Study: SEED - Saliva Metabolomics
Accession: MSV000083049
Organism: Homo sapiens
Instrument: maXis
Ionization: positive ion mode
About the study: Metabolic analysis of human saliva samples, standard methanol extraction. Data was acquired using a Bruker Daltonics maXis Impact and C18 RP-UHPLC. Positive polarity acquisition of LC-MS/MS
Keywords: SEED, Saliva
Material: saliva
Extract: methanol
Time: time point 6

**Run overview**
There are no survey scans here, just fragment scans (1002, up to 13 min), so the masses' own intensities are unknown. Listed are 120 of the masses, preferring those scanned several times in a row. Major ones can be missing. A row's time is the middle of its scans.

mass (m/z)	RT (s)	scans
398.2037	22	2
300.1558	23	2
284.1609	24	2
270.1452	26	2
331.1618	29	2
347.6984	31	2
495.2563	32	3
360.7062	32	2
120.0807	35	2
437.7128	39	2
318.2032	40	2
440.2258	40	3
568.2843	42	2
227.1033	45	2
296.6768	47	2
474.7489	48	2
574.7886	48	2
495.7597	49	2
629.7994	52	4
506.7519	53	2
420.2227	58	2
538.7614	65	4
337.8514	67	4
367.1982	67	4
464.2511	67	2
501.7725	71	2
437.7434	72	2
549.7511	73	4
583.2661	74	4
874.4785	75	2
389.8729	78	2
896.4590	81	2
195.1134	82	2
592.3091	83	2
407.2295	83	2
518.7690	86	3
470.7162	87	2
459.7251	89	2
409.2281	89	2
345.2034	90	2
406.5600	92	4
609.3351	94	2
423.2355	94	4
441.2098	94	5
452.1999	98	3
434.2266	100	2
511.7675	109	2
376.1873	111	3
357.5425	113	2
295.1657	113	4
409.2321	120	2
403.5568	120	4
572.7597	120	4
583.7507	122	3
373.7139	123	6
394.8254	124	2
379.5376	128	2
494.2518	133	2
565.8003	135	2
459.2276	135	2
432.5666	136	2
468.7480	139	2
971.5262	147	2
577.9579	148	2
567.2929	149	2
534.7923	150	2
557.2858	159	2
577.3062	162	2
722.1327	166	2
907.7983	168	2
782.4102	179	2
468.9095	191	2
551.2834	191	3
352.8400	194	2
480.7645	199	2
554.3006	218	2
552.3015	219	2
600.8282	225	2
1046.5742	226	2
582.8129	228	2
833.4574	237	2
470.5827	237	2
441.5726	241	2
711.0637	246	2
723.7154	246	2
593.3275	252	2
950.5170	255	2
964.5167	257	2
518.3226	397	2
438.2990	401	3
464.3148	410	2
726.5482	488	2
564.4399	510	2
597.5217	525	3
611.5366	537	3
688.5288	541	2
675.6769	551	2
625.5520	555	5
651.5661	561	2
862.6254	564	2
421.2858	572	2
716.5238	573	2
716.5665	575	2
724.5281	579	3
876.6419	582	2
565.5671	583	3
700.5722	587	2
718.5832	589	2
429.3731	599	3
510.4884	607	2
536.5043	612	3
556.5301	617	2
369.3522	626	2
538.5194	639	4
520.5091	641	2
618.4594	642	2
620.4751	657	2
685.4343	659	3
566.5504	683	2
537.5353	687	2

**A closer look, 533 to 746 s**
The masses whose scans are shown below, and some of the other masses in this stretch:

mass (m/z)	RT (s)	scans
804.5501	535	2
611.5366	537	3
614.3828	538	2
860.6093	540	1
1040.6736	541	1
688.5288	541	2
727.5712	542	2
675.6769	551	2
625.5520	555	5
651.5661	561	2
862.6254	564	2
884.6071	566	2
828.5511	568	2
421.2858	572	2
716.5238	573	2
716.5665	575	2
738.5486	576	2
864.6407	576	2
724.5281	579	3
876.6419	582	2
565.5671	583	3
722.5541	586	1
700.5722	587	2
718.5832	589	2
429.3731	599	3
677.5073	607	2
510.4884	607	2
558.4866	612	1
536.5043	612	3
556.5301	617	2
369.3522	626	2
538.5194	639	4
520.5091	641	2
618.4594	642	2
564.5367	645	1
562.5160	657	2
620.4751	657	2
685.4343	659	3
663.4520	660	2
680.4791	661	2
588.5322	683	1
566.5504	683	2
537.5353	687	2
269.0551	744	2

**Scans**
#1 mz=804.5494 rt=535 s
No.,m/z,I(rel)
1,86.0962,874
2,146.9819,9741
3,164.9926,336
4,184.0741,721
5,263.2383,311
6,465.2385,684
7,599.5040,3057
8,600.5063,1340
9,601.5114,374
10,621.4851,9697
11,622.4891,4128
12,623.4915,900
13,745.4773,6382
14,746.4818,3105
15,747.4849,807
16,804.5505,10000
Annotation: C44H80NNaO8P+; most likely C44H80NO8P as [M+Na]+. No structure assigned. Confidence 0.82.
Assigned peaks:
- m/z 804.5505 C44H80NNaO8P+ precursor
- m/z 745.4773 C41H71NaO8P+ (C3H9N lost)
- m/z 146.9819 C2H5NaO4P+
- m/z 86.0962 C5H12N+

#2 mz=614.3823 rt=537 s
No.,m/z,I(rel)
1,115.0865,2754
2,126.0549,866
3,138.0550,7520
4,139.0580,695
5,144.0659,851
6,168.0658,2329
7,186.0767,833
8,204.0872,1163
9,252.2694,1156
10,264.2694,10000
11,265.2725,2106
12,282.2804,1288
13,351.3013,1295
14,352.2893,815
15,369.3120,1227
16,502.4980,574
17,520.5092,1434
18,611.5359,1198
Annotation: By mass alone: 144.0659 C6H10NO3+, 115.0865 C5H11N2O+. No confident formula. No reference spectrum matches.

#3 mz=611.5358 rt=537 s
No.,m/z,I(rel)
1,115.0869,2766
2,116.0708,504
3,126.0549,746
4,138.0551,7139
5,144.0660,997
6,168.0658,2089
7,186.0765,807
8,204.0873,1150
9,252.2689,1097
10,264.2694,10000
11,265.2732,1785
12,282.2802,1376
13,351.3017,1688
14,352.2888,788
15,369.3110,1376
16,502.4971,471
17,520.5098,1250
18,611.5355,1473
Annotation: Best ion formula, uncertain: C36H71N2O5+. Confidence 0.69.
Assigned peaks:
- m/z 611.5355 C36H71N2O5+ precursor
- m/z 520.5098 C34H66NO2+ (C2H5NO3 lost)
- m/z 502.4971 C34H64NO+ (C2H7NO4 lost)
- m/z 369.3110 C21H41N2O3+
- m/z 351.3017 C21H39N2O2+
- m/z 282.2802 C18H36NO+
- m/z 264.2694 C18H34N+
- m/z 252.2689 C17H34N+
- m/z 204.0873 C8H14NO5+
- m/z 186.0765 C8H12NO4+
- m/z 168.0658 C8H10NO3+
- m/z 144.0660 C6H10NO3+
- m/z 138.0551 C7H8NO2+
- m/z 126.0549 C6H8NO2+
- m/z 116.0708 C5H10NO2+
- m/z 115.0869 C5H11N2O+
Ranked candidates for C36H70N2O5 [M+H]+:
- CCCCCCCCCCCCCC(CC(=O)NC(CCCN)C(=O)O)OC(=O)CCCCCCCCCCCC(C)C (in silico) (0.08)
- CC(C)CCCCCCCCCCCC(=O)OC(CCCCCCCCCCC(C)C)CC(=O)NC(CCCN)C(=O)O (in silico) (0.06)
- other (0.86)

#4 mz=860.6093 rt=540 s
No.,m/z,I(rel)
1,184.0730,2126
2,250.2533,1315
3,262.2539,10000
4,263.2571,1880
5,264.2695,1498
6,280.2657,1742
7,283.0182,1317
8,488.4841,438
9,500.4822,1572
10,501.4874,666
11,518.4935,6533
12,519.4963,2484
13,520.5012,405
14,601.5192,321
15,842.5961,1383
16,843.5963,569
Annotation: A weak lead: Hex2Cer 34:2;O2, C46H85NO13, [M+H]+. Confidence 0.76.
Assigned peaks:
- m/z 842.5961 C46H84NO12+ (H2O lost)
- m/z 518.4935 C34H64NO2+
- m/z 500.4822 C34H62NO+
- m/z 488.4841 C33H62NO+
- m/z 283.0182 C7H9NO11+•
- m/z 264.2695 C18H34N+
- m/z 262.2539 C18H32N+
- m/z 250.2533 C17H32N+

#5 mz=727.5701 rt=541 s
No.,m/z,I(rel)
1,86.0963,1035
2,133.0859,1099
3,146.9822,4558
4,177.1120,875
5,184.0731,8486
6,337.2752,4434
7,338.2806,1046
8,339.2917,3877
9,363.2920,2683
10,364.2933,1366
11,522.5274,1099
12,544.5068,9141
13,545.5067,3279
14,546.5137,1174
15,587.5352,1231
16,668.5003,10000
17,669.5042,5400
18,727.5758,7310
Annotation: C39H81N2NaO6P+; most likely C39H81N2O6P as [M+Na]+. No structure assigned. A better scan would help confirm this. Confidence 0.71.
Assigned peaks:
- m/z 727.5758 C39H81N2NaO6P+ precursor
- m/z 668.5003 C36H72NNaO6P+ (C3H9N lost)
- m/z 522.5274 C34H68NO2+
- m/z 146.9822 C2H5NaO4P+
- m/z 86.0963 C5H12N+

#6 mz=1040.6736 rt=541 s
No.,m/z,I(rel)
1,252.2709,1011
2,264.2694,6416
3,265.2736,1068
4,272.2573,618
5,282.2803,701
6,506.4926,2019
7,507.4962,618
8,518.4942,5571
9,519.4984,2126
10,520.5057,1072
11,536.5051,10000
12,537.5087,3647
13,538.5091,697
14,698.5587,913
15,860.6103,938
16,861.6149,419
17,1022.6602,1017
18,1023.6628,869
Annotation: C52H98NO19+; most likely C52H97NO19 as [M+H]+. No structure assigned.

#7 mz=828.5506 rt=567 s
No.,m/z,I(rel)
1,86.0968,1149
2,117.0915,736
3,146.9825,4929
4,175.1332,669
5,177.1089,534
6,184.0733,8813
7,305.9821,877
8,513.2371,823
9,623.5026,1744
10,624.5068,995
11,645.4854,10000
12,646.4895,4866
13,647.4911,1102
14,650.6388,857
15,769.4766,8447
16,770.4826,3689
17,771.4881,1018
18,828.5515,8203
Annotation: A weak lead: PC 38:6, C46H80NO8P, [M+Na]+. Confidence 0.65.
Assigned peaks:
- m/z 828.5515 C46H80NNaO8P+ precursor
- m/z 769.4766 C43H71NaO8P+ (C3H9N lost)
- m/z 624.5068 C35H72NNaO4P+
- m/z 513.2371 C27H39NaO6P+
- m/z 175.1332 C9H19O3+
- m/z 146.9825 C2H5NaO4P+
- m/z 117.0915 C6H13O2+
- m/z 86.0968 C5H12N+

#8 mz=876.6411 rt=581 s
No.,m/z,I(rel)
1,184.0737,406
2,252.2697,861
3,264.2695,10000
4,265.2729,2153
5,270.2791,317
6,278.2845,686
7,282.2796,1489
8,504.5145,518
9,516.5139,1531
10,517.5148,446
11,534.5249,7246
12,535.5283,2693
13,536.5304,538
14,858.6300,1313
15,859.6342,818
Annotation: A weak lead: Hex2Cer 35:1;O2, C47H89NO13, [M+H]+. Confidence 0.68.
Assigned peaks:
- m/z 858.6300 C47H88NO12+ (H2O lost)
- m/z 534.5249 C35H68NO2+
- m/z 516.5139 C35H66NO+
- m/z 504.5145 C34H66NO+
- m/z 282.2796 C18H36NO+
- m/z 278.2845 C19H36N+
- m/z 264.2695 C18H34N+
- m/z 252.2697 C17H34N+

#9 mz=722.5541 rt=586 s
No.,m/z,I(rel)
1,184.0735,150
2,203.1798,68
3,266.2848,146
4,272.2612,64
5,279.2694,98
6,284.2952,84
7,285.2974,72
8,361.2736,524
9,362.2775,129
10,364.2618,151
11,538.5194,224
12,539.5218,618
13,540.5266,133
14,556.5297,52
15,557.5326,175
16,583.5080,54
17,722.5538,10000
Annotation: A weak lead: HexCer 34:1;O2, C40H77NO8, [M+Na]+. Confidence 0.62.
Assigned peaks:
- m/z 722.5538 C40H77NNaO8+ precursor
- m/z 557.5326 C38H69O2+
- m/z 556.5297 C34H70NO4+ (C6H7NaO4 lost)
- m/z 539.5218 C38H67O+
- m/z 538.5194 C34H68NO3+ (C6H9NaO5 lost)
- m/z 284.2952 C18H38NO+
- m/z 279.2694 C19H35O+
- m/z 266.2848 C18H36N+
- m/z 203.1798 C15H23+

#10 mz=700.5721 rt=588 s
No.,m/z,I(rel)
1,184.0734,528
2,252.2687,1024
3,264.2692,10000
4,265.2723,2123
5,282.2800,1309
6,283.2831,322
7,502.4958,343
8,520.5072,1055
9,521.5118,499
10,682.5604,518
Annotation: Appears at about the same time as scan 9, and the two masses fit one molecule, C40H77NO8, as [M+Na]+ there and [M+H]+ here. [M+H]+ of HexCer 18:1;O2/16:0, C40H77NO8 (rule-based lipid annotation).
Assigned peaks:
- m/z 682.5604 C40H76NO7+ (H2O lost)
- m/z 520.5072 C34H66NO2+ (C6H12O6 lost)
- m/z 282.2800 C18H36NO+
- m/z 264.2692 C18H34N+
- m/z 252.2687 C17H34N+

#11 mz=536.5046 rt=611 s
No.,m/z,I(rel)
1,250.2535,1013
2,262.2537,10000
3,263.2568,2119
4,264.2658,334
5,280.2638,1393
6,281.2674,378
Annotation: A weak lead: Cer 34:2;O2, C34H65NO3, [M+H]+. Confidence 0.54.
Assigned peaks:
- m/z 280.2638 C18H34NO+
- m/z 262.2537 C18H32N+
- m/z 250.2535 C17H32N+

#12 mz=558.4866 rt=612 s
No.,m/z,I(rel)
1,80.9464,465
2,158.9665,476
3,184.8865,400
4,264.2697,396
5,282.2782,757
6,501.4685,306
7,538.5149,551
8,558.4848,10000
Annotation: Elutes with scan 11, and together they fit one molecule, C34H65NO3, as [M+H]+ there and [M+Na]+ here. The ion is then C34H65NNaO3+.

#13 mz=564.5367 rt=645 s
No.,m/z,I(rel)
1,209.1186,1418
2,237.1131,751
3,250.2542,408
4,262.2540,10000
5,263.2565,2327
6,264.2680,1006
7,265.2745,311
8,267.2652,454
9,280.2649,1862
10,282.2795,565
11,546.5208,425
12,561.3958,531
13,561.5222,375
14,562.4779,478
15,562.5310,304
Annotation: C36H70NO3+; most likely C36H69NO3 as [M+H]+. No structure assigned. A better scan would help confirm this. Confidence 0.92.
Assigned peaks:
- m/z 282.2795 C18H36NO+
- m/z 280.2649 C18H34NO+
- m/z 264.2680 C18H34N+
- m/z 262.2540 C18H32N+
- m/z 250.2542 C17H32N+
- m/z 209.1186 C12H17O3+

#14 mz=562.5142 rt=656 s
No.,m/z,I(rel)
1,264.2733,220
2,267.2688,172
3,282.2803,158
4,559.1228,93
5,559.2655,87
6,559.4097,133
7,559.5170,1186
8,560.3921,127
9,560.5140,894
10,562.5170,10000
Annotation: Reads as inorganic or metal-containing ion. Confidence 0.80.

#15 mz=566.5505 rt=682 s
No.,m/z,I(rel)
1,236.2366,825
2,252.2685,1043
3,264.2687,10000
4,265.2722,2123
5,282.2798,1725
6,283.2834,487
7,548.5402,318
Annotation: Level 3: Cer 18:1;O2/18:0 | C36H71NO3 | [M+H]+.
Assigned peaks:
- m/z 282.2798 C18H36NO+
- m/z 264.2687 C18H34N+
- m/z 252.2685 C17H34N+
- m/z 236.2366 C16H30N+

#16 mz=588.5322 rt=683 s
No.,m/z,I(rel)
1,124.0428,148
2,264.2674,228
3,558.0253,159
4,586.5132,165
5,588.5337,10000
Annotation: Elutes with scan 15, and the two masses fit one molecule, C36H71NO3, as [M+H]+ there and [M+Na]+ here. So this ion is probably C36H71NNaO3+.

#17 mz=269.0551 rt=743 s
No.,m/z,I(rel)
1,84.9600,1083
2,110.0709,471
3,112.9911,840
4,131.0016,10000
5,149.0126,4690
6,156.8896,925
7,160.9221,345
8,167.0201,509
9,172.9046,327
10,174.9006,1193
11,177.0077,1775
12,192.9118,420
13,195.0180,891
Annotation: Reads as metal adduct ion. Confidence 0.70.

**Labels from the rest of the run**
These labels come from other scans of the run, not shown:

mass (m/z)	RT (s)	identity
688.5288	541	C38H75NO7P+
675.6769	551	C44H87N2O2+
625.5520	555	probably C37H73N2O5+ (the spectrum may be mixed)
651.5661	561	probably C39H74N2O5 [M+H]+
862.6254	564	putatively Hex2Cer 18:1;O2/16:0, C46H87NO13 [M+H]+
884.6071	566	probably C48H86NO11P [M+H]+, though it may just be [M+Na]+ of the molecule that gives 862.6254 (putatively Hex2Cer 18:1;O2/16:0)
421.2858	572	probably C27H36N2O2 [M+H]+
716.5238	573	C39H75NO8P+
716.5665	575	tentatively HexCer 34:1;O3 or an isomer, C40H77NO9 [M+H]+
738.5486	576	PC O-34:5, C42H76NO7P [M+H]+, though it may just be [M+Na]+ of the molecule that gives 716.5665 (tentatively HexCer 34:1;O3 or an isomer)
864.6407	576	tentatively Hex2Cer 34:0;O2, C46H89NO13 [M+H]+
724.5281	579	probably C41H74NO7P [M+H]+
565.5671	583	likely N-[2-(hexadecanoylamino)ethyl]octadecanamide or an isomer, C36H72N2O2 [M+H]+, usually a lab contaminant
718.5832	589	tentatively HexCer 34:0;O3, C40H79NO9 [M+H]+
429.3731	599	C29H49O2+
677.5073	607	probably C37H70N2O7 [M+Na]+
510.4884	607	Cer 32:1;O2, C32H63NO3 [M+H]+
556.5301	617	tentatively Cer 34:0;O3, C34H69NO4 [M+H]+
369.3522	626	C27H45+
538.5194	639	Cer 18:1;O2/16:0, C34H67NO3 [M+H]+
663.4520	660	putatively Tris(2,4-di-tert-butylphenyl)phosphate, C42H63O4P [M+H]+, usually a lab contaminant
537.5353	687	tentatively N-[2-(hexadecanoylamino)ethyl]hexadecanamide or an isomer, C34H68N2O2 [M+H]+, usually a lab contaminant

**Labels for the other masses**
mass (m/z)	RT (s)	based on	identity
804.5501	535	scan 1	probably C44H80NO8P [M+Na]+
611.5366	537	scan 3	tentatively C36H71N2O5+
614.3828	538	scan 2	unknown
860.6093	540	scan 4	tentatively Hex2Cer 34:2;O2, C46H85NO13 [M+H]+
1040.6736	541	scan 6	probably C52H97NO19 [M+H]+
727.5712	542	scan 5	probably C39H81N2O6P [M+Na]+
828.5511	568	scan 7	tentatively PC 38:6, C46H80NO8P [M+Na]+
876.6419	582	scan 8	tentatively Hex2Cer 35:1;O2, C47H89NO13 [M+H]+
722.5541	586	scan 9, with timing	probably [M+Na]+ of the molecule that gives 700.5722 (HexCer 18:1;O2/16:0)
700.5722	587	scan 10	HexCer 18:1;O2/16:0, C40H77NO8 [M+H]+
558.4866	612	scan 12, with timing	probably [M+Na]+ of the molecule that gives 536.5043 (tentatively Cer 34:2;O2)
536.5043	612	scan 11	tentatively Cer 34:2;O2, C34H65NO3 [M+H]+
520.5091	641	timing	probably [M+H-H2O]+ of the molecule that gives 538.5194 (Cer 18:1;O2/16:0)
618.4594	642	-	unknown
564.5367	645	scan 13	probably C36H69NO3 [M+H]+
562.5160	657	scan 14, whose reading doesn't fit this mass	unknown
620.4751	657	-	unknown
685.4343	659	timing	probably [M+Na]+ of the molecule that gives 663.4520 (putatively Tris(2,4-di-tert-butylphenyl)phosphate), usually a lab contaminant
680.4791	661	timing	probably [M+NH4]+ of the molecule that gives 663.4520 (putatively Tris(2,4-di-tert-butylphenyl)phosphate), usually a lab contaminant
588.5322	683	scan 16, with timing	probably [M+Na]+ of the molecule that gives 566.5504 (Cer 18:1;O2/18:0)
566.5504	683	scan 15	Cer 18:1;O2/18:0, C36H71NO3 [M+H]+
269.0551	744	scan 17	probably a metal adduct ion

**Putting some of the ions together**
- At 587 s, 2 masses probably come from one molecule, HexCer 18:1;O2/16:0 (C40H77NO8): 700.5722 [M+H]+ and 722.5541 [M+Na]+.
- At 612 s, 2 masses probably come from one molecule, tentatively Cer 34:2;O2 (C34H65NO3): 536.5043 [M+H]+ and 558.4866 [M+Na]+.
- At 639 s, 2 masses probably come from one molecule, Cer 18:1;O2/16:0 (C34H67NO3): 538.5194 [M+H]+ and 520.5091 [M+H-H2O]+.
- At 660 s, 3 masses probably come from one molecule, putatively Tris(2,4-di-tert-butylphenyl)phosphate (C42H63O4P), usually a lab contaminant: 663.4520 [M+H]+, 685.4343 [M+Na]+ and 680.4791 [M+NH4]+.
- At 683 s, 2 masses probably come from one molecule, Cer 18:1;O2/18:0 (C36H71NO3): 566.5504 [M+H]+ and 588.5322 [M+Na]+.